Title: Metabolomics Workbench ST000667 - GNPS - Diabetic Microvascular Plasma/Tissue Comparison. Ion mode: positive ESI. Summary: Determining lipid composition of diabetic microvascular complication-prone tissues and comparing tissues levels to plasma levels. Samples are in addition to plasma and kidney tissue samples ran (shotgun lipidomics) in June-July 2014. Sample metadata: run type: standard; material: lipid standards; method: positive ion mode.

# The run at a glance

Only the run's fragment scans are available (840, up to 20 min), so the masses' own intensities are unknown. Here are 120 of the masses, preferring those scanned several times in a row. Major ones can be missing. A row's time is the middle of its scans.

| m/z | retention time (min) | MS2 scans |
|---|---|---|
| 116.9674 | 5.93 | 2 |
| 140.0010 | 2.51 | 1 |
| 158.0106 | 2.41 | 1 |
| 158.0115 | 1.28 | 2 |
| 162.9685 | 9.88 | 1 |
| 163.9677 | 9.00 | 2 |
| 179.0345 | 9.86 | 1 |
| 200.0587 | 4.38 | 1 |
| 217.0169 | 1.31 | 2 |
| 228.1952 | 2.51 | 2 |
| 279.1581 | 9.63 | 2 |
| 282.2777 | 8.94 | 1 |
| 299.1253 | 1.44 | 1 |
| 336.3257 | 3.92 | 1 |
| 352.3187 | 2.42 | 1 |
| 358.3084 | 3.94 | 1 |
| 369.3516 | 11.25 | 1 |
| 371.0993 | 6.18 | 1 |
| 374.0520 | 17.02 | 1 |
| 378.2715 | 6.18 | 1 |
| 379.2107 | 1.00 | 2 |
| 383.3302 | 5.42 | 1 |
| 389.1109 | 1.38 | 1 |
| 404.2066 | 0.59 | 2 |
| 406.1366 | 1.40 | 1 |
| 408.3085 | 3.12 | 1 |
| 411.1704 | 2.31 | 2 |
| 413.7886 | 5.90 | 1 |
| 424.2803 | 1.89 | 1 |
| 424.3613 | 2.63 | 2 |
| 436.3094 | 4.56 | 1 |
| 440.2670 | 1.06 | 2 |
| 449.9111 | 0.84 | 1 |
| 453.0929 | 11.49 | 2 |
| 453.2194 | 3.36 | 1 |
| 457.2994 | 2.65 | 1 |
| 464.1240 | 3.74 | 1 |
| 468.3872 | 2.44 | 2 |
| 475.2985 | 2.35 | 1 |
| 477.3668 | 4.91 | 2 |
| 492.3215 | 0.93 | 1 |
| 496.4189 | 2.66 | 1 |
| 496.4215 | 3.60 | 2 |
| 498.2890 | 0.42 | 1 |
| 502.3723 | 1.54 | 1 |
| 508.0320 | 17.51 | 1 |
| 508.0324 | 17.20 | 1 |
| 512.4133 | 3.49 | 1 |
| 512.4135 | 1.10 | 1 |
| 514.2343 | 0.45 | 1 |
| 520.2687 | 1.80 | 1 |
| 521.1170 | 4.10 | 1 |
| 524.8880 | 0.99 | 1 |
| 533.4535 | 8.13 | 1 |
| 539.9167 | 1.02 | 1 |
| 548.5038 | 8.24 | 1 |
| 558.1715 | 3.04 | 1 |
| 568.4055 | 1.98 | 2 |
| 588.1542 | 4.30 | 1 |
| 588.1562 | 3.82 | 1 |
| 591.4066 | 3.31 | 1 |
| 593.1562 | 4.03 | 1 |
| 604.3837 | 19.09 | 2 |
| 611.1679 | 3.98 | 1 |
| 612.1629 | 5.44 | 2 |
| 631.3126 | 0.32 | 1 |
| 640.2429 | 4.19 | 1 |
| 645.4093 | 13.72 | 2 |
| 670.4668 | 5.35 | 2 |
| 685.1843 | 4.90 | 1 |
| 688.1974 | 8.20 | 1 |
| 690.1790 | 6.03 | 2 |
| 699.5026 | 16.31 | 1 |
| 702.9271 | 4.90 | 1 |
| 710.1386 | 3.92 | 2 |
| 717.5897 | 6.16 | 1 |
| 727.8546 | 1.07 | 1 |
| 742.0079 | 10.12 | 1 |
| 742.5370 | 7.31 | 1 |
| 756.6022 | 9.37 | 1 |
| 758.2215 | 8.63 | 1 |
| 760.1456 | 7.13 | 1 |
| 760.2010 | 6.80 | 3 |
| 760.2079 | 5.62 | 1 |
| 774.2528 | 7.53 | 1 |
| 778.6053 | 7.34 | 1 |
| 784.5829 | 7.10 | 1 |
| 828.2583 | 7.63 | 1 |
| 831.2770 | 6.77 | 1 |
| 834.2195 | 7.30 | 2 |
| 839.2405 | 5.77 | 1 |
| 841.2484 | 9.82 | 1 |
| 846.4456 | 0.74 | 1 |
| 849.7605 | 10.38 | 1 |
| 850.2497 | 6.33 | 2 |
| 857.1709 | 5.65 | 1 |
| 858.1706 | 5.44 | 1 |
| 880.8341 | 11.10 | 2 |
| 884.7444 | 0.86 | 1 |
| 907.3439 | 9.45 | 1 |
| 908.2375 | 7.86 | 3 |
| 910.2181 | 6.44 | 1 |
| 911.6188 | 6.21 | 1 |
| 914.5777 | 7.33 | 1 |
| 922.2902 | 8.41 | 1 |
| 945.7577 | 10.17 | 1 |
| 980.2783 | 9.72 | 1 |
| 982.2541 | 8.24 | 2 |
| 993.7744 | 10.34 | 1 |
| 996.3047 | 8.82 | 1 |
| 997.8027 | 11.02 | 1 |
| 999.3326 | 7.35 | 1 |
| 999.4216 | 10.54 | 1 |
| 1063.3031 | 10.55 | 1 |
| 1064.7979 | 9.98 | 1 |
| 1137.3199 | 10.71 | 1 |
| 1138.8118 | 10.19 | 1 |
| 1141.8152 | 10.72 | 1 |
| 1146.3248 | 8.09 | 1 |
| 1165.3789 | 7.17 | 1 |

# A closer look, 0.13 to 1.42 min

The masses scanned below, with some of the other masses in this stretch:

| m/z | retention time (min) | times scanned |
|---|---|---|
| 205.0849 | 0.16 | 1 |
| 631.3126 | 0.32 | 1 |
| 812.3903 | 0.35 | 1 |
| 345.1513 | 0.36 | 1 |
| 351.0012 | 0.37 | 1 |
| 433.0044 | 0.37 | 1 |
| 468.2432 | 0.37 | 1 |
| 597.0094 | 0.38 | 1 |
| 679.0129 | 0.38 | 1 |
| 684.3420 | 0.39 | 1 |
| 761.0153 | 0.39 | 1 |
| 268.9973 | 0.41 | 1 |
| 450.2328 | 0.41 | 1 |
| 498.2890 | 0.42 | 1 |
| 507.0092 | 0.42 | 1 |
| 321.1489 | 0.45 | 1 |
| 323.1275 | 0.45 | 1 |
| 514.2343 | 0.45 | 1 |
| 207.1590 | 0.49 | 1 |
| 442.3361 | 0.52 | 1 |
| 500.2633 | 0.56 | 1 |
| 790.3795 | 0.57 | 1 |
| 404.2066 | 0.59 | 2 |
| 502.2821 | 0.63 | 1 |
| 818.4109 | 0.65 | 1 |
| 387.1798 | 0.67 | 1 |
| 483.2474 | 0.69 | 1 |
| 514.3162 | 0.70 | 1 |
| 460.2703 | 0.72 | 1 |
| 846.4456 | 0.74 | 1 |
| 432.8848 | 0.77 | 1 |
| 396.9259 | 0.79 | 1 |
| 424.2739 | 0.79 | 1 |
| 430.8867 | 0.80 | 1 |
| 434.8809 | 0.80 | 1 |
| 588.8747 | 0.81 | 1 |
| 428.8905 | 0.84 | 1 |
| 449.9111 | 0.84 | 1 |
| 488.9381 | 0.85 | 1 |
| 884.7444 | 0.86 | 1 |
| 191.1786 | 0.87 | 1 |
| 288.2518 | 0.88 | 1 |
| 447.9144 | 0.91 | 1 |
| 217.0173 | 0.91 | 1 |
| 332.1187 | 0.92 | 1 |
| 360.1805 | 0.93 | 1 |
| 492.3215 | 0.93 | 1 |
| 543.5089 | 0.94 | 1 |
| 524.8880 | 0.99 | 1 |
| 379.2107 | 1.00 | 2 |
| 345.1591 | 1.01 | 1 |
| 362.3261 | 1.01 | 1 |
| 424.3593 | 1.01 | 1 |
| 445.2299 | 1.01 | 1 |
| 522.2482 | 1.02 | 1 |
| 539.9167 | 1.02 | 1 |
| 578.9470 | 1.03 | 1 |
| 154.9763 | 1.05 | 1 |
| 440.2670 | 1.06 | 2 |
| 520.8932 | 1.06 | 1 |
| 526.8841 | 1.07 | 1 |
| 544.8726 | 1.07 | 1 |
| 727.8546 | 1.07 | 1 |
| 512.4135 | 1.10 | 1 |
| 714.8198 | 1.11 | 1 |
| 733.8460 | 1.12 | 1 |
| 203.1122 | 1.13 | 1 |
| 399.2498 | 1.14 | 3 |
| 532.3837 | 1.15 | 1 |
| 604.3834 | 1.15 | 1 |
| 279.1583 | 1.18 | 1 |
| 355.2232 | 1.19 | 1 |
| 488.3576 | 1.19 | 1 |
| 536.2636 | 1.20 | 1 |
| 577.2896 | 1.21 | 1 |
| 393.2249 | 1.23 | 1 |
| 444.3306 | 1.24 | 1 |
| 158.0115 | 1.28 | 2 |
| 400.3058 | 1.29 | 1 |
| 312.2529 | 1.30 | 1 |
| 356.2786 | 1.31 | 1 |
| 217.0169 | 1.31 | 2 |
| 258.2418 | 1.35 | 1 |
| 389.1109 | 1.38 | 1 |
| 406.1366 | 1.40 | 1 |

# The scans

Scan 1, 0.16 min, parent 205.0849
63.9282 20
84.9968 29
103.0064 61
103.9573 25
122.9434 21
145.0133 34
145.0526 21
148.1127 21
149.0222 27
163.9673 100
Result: Tentative composition C12H13O3+. The call may need more than this one scan. Some main peaks are unassigned, so the spectrum may be mixed.

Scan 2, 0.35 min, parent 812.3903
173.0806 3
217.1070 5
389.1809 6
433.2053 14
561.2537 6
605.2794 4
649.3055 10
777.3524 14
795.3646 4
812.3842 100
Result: C36H62NO19+; most likely C36H58O19 as [M+NH4]+. No structure assigned.
Chance of each structure for C36H58O19 [M+NH4]+: O=C(O)CCCCC(=O)OCCOCCOC(=O)CCCCC(=O)OCCOCCOC(=O)CCCCC(=O)OCCOCCOC(=O)CCCCC(=O)O (in silico) 0.22; none of these 0.78
Peak formulas, by exact mass: 173.0806 = C8H13O4+; 217.1070 = C10H17O5+; 389.1809 = C18H29O9+; 433.2053 = C20H33O10+; 561.2537 = C26H41O13+; 605.2794 = C28H45O14+; 649.3055 = C30H49O15+; 777.3524 = C36H57O18+; 795.3646 = C36H59O19+; 812.3842 = precursor

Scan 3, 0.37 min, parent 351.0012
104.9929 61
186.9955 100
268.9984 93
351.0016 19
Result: Probably not a sample metabolite as such: salt cluster ion, C8H12O8Na5+.

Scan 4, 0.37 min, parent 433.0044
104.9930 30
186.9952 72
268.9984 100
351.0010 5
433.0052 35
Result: Probably not a sample metabolite as such: salt cluster ion, C10H15O10Na6+.

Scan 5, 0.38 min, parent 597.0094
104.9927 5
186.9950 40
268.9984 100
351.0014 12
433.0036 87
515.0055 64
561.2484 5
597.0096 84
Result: Probably not a sample metabolite as such: salt cluster ion, C14H21O14Na8+.

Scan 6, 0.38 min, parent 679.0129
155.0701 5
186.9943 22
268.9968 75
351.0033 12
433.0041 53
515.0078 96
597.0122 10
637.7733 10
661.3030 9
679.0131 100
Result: Probably not a sample metabolite as such: salt cluster ion, C16H24O16Na9+.

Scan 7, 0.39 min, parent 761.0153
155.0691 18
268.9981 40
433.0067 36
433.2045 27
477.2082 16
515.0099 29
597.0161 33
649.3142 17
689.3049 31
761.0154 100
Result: Probably not a sample metabolite as such: salt cluster ion, C18H27O18Na10+. A better scan would help confirm this.

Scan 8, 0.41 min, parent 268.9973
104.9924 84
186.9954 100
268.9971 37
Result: Probably not a sample metabolite as such: salt cluster ion, C6H9O6Na4+.

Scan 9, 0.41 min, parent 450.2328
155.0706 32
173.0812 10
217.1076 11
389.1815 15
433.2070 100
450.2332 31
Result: [M+NH4]+ of C20H32O10, probably 1,4,7,14,17,20-hexaoxacyclohexacosane-8,13,21,26-tetrone, O=C1CCCCC(=O)OCCOCCOC(=O)CCCCC(=O)OCCOCCO1.
Chance of each structure for C20H32O10 [M+NH4]+: 1,4,7,14,17,20-hexaoxacyclohexacosane-8,13,21,26-tetrone, O=C1CCCCC(=O)OCCOCCOC(=O)CCCCC(=O)OCCOCCO1 0.74; none of these 0.26
Peak formulas, by exact mass: 155.0706 = C8H11O3+; 173.0812 = C8H13O4+; 217.1076 = C10H17O5+; 389.1815 = C18H29O9+; 433.2070 = C20H33O10+; 450.2332 = precursor

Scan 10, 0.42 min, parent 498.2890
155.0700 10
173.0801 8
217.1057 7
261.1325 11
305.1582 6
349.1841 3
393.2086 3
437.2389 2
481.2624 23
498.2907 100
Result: C22H44NO11+; most likely C22H40O11 as [M+NH4]+. No structure assigned.
Chance of each structure: O=C1CCCCC(=O)OCCOCCOCCOCCOCCOCCOCCOCCO1 as [M+NH4]+ (in silico) 0.13; NCCOCCOCCOCCOCCOCCOCCOCCOC(=O)CCCCC(=O)O as [M+H]+ 0.03; none of these 0.84
Peak formulas, by exact mass: 155.0700 = C8H11O3+; 173.0801 = C8H13O4+; 217.1057 = C10H17O5+; 261.1325 = C12H21O6+; 305.1582 = C14H25O7+; 349.1841 = C16H29O8+; 437.2389 = C20H37O10+; 481.2624 = C22H41O11+; 498.2907 = precursor

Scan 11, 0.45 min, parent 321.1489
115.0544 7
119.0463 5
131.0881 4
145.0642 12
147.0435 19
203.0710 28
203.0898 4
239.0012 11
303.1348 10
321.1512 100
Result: C21H21O3+; most likely C21H20O3 as [M+H]+. No structure assigned. A better scan would help confirm this.
Peak formulas, by exact mass: 115.0544 = C9H7+; 145.0642 = C10H9O+; 147.0435 = C9H7O2+; 203.0710 = C12H11O3+; 321.1512 = precursor

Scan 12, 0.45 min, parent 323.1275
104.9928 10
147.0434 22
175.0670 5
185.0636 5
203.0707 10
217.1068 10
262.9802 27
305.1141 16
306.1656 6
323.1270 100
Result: Tentative composition C20H19O4+.

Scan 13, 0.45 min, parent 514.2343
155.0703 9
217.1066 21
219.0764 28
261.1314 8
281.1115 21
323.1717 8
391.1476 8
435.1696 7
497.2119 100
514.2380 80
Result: C23H36N3O10+; most likely C23H32N2O10 as [M+NH4]+. No structure assigned.
Peak formulas, by exact mass: 155.0703 = C8H11O3+; 217.1066 = C10H17O5+; 219.0764 = C11H11N2O3+; 323.1717 = C14H27O8+; 497.2119 = C23H33N2O10+; 514.2380 = precursor

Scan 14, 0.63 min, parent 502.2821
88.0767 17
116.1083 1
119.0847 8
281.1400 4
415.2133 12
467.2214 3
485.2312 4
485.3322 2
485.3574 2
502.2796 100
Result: Ranked ion formulas (unconfirmed): C25H44NO7S+ 0.24. Small ions: 116.1083 C6H14NO+, 88.0767 C4H10NO+.

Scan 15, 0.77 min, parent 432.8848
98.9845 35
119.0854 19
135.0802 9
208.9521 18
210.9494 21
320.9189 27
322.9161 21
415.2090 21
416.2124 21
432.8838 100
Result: Likely inorganic or metal-containing ion.

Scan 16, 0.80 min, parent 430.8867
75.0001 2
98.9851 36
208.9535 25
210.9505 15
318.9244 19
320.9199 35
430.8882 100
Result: Likely inorganic or metal-containing ion.

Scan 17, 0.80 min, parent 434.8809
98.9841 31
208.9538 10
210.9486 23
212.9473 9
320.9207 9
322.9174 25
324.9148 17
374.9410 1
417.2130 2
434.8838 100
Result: Likely inorganic or metal-containing ion.

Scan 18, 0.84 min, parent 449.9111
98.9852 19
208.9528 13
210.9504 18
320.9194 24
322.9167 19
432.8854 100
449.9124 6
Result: Likely inorganic or metal-containing ion.

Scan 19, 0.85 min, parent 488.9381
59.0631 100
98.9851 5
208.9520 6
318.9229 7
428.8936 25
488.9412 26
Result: Likely inorganic or metal-containing ion.

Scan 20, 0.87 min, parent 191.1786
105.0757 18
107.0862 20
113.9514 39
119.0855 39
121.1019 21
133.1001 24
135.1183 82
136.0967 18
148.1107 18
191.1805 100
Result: Tentative composition C14H23+.
Peak formulas, by exact mass: 107.0862 = C8H11+; 119.0855 = C9H11+; 121.1019 = C9H13+; 133.1001 = C10H13+; 135.1183 = C10H15+; 191.1805 = precursor

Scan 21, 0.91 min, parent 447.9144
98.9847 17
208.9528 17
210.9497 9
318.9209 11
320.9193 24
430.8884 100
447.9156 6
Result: Likely inorganic or metal-containing ion.

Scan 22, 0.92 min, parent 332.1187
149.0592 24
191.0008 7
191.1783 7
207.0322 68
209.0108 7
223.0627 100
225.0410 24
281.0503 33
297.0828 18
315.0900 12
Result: Likely siloxane background ion.

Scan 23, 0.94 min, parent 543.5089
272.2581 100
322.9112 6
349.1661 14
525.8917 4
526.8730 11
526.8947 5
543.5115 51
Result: Tentative composition C32H67N2O4+.
Peak formulas, by exact mass: 272.2581 = C16H34NO2+; 543.5115 = precursor

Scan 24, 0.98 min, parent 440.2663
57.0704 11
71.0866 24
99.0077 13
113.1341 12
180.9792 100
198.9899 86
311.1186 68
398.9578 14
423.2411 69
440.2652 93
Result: [M+NH4]+ of C20H38O7S, probably Docusate, CCCCC(CC)COC(=O)CC(C(=O)OCC(CC)CCCC)S(=O)(=O)O. Class: Fatty Acyls.
Chance of each structure for C20H38O7S [M+NH4]+: Docusate, CCCCC(CC)COC(=O)CC(C(=O)OCC(CC)CCCC)S(=O)(=O)O 0.77; 1,4-dioctoxy-1,4-dioxobutane-2-sulfonic acid, CCCCCCCCOC(=O)CC(C(=O)OCCCCCCCC)S(=O)(=O)O 0.04; none of these 0.19
Peak formulas, by exact mass: 57.0704 = C4H9+ (piece *CCCC); 71.0866 = C5H11+; 99.0077 = C4H3O3+; 180.9792 = C4H5O6S+; 198.9899 = C4H7O7S+; 311.1186 = C12H23O7S+; 423.2411 = C20H39O7S+; 440.2652 = precursor

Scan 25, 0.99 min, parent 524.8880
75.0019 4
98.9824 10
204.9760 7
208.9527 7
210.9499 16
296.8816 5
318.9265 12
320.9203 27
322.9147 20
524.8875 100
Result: Likely inorganic or metal-containing ion.

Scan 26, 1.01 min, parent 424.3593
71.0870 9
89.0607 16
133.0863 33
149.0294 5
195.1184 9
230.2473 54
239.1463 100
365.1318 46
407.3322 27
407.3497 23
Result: Ion formula C22H50NO6+; adduct and structure open. A better scan would help confirm this.

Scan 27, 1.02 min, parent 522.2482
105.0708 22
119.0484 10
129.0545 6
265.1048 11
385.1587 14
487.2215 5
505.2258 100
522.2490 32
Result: Neutral losses: NH3 to 505.2258. Small ions: 105.0708 C8H9+.

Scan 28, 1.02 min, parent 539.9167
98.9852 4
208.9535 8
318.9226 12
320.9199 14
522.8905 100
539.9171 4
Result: Likely inorganic or metal-containing ion.

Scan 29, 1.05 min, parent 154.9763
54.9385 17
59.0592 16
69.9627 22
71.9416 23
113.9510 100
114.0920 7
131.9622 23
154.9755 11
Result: Likely inorganic or metal-containing ion.

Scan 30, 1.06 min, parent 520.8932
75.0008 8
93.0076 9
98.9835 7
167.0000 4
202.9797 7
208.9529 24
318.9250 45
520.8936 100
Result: Likely inorganic or metal-containing ion.

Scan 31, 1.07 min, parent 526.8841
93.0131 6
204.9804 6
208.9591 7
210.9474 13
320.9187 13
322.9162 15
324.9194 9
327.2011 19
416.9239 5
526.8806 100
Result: Likely inorganic or metal-containing ion.

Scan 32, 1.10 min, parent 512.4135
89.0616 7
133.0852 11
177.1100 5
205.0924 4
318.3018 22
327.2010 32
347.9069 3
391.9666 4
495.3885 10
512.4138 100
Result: Ion formula C26H58NO8+; adduct and structure open. Class: Organooxygen compounds. A better scan would help confirm this.
Peak formulas, by exact mass: 133.0852 = C6H13O3+; 318.3018 = C18H40NO3+; 327.2010 = C14H31O8+; 495.3885 = C26H55O8+; 512.4138 = precursor

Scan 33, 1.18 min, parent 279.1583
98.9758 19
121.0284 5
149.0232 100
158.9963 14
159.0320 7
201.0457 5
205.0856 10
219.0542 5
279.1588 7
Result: Probably not a sample metabolite as such: calcium adduct ion, CaC10H27N2O4+.

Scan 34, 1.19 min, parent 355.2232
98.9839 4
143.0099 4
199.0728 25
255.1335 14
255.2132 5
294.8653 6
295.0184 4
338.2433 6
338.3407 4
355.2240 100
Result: Ion formula C16H36O6P+; adduct and structure open. A better scan would help confirm this.

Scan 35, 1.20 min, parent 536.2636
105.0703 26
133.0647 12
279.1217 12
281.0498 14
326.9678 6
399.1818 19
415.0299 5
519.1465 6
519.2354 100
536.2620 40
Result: Neutral losses: NH3 to 519.2354. Small ions: 105.0703 C8H9+.

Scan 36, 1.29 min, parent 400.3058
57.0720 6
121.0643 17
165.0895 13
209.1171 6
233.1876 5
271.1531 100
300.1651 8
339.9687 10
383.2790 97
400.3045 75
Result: [M+NH4]+ of C22H38O5; best candidate, uncertain: Triton X-45(n=4), CC(C)(C)CC(C)(C)c1ccc(OCCOCCOCCOCCO)cc1. Class: Benzene and substituted derivatives.
Chance of each structure for C22H38O5 [M+NH4]+: Triton X-45(n=4), CC(C)(C)CC(C)(C)c1ccc(OCCOCCOCCOCCO)cc1 0.69; CCCCCC(C)(C)c1ccc(OCCOCCOCCOCCO)cc1 0.03; none of these 0.28
Peak formulas, by exact mass: 121.0643 = C8H9O+; 209.1171 = C12H17O3+; 271.1531 = C14H23O5+; 383.2790 = C22H39O5+; 400.3045 = precursor

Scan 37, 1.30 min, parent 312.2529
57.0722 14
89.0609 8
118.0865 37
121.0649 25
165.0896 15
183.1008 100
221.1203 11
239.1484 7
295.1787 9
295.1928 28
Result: Ranked ion formulas (unconfirmed): C18H34NO3+ 0.82. Under C18H34NO3+: assigned ions: 183.1008 C10H15O3+, 121.0649 C8H9O+, 118.0865 C5H12NO2+.

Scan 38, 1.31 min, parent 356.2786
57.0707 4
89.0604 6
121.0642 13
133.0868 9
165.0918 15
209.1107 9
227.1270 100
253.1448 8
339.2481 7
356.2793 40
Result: [M+NH4]+ of C20H34O4, probably CC(C)(C)CC(C)(C)c1ccc(OCCOCCOCCO)cc1.
Chance of each structure for C20H34O4 [M+NH4]+: CC(C)(C)CC(C)(C)c1ccc(OCCOCCOCCO)cc1 0.74; none of these 0.26
Peak formulas, by exact mass: 57.0707 = C4H9+ (piece *C(C)(C)C); 121.0642 = C8H9O+; 165.0918 = C10H13O2+; 227.1270 = C12H19O4+ (piece *c1ccc(OCCOCCOCCO)cc1); 356.2793 = precursor

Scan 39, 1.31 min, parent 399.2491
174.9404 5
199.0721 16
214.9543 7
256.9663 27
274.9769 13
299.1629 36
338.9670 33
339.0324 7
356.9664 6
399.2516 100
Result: Tri(butoxyethyl)phosphate, CCCCOCCOP(=O)(OCCOCCCC)OCCOCCCC or a close isomer (C18H39O7P, [M+H]+).

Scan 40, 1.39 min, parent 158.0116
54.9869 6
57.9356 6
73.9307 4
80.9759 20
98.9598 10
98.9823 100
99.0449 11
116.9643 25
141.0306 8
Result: Likely inorganic or metal-containing ion.

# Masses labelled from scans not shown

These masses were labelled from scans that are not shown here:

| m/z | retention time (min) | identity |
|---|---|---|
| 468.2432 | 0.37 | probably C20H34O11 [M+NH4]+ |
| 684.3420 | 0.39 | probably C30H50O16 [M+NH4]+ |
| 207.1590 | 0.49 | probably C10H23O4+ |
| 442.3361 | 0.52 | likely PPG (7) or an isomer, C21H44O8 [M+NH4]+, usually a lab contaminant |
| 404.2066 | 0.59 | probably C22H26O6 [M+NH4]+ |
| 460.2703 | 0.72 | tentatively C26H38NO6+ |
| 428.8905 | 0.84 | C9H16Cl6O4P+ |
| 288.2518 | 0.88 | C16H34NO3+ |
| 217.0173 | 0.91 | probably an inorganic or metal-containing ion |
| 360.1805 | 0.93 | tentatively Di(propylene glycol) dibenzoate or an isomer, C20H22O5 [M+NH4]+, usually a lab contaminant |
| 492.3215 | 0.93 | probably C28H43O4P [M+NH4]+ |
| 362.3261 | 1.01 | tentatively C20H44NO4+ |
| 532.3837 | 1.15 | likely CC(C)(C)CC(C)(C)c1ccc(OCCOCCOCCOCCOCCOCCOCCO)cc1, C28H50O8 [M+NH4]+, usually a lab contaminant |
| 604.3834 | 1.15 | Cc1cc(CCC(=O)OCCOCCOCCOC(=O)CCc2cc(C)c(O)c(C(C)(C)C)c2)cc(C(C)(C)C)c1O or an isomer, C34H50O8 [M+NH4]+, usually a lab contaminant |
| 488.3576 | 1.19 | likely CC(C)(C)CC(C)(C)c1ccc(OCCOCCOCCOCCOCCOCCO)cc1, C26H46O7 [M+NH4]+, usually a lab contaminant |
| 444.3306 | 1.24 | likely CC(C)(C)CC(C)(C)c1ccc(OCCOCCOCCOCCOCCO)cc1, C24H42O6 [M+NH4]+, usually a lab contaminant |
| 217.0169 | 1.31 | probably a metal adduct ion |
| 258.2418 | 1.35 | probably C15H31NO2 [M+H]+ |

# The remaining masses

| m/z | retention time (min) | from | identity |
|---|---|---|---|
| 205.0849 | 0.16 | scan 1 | tentatively C12H13O3+ (the spectrum may be mixed) |
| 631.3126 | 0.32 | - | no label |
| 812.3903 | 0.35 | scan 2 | probably C36H58O19 [M+NH4]+ |
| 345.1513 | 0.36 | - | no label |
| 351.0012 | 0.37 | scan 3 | probably a salt cluster ion |
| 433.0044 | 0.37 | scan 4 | probably a salt cluster ion |
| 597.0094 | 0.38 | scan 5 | probably a salt cluster ion |
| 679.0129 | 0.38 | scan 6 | probably a salt cluster ion |
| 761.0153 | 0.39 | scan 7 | probably a salt cluster ion |
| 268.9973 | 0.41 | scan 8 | probably a salt cluster ion |
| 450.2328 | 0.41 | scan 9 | likely 1,4,7,14,17,20-hexaoxacyclohexacosane-8,13,21,26-tetrone, C20H32O10 [M+NH4]+, usually a lab contaminant |
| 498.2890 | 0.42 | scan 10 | probably C22H40O11 [M+NH4]+ |
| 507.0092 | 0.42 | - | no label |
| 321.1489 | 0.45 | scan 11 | probably C21H20O3 [M+H]+ |
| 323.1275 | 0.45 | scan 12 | tentatively C20H19O4+ |
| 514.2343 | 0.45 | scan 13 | probably C23H32N2O10 [M+NH4]+ |
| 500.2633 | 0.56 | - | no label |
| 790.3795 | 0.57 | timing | probably [2M+NH4]+ of the molecule that gives 404.2066 (C22H26O6) |
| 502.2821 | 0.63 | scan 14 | no label |
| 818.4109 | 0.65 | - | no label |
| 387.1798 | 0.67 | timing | probably [M+H]+ of the molecule that gives 404.2066 (C22H26O6) |
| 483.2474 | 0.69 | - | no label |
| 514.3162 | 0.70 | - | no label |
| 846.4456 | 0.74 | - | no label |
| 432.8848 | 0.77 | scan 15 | probably an inorganic or metal-containing ion |
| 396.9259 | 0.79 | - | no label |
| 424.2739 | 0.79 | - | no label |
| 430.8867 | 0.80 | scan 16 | probably an inorganic or metal-containing ion |
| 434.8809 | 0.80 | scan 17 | probably an inorganic or metal-containing ion |
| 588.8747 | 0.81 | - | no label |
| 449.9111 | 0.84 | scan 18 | probably an inorganic or metal-containing ion |
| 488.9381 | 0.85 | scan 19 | probably an inorganic or metal-containing ion |
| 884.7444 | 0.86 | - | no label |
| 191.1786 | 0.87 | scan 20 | tentatively C14H23+ |
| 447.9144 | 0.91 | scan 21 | probably an inorganic or metal-containing ion |
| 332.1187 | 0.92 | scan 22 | probably a siloxane background ion |
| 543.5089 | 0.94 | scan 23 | tentatively C32H67N2O4+ |
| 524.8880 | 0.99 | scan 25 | probably an inorganic or metal-containing ion |
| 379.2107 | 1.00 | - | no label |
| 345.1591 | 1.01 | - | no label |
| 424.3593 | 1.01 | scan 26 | probably C22H50NO6+ |
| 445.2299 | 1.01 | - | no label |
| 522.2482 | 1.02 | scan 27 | no label |
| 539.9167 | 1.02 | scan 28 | probably an inorganic or metal-containing ion |
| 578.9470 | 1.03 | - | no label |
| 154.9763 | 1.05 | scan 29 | probably an inorganic or metal-containing ion |
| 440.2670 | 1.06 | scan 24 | likely Docusate, C20H38O7S [M+NH4]+, usually a lab contaminant |
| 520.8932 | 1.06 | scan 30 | probably an inorganic or metal-containing ion |
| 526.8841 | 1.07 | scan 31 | probably an inorganic or metal-containing ion |
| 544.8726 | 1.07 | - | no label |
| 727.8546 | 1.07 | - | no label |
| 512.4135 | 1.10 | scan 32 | probably C26H58NO8+ |
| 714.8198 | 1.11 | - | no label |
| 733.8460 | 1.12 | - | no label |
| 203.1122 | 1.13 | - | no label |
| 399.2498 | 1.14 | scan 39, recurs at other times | likely Tri(butoxyethyl)phosphate or an isomer, C18H39O7P [M+H]+, usually a lab contaminant (perhaps background, or a peak's tail) |
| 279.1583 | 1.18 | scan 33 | probably a calcium adduct ion |
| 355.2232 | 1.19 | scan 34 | probably C16H36O6P+ |
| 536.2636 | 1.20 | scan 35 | no label |
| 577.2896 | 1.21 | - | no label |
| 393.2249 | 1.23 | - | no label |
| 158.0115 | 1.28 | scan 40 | probably an inorganic or metal-containing ion |
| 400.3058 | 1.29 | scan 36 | tentatively Triton X-45(n=4), C22H38O5 [M+NH4]+, usually a lab contaminant |
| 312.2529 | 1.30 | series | likely a PEG-type polymer or detergent, in a series 44.026 Da apart in neutral mass |
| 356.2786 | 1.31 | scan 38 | likely CC(C)(C)CC(C)(C)c1ccc(OCCOCCOCCO)cc1, C20H34O4 [M+NH4]+, usually a lab contaminant |
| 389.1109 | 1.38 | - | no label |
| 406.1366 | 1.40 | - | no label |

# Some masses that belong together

- At 0.59 min, 3 masses probably come from one molecule, C22H26O6: 404.2066 [M+NH4]+, 387.1798 [M+H]+ and 790.3795 [2M+NH4]+.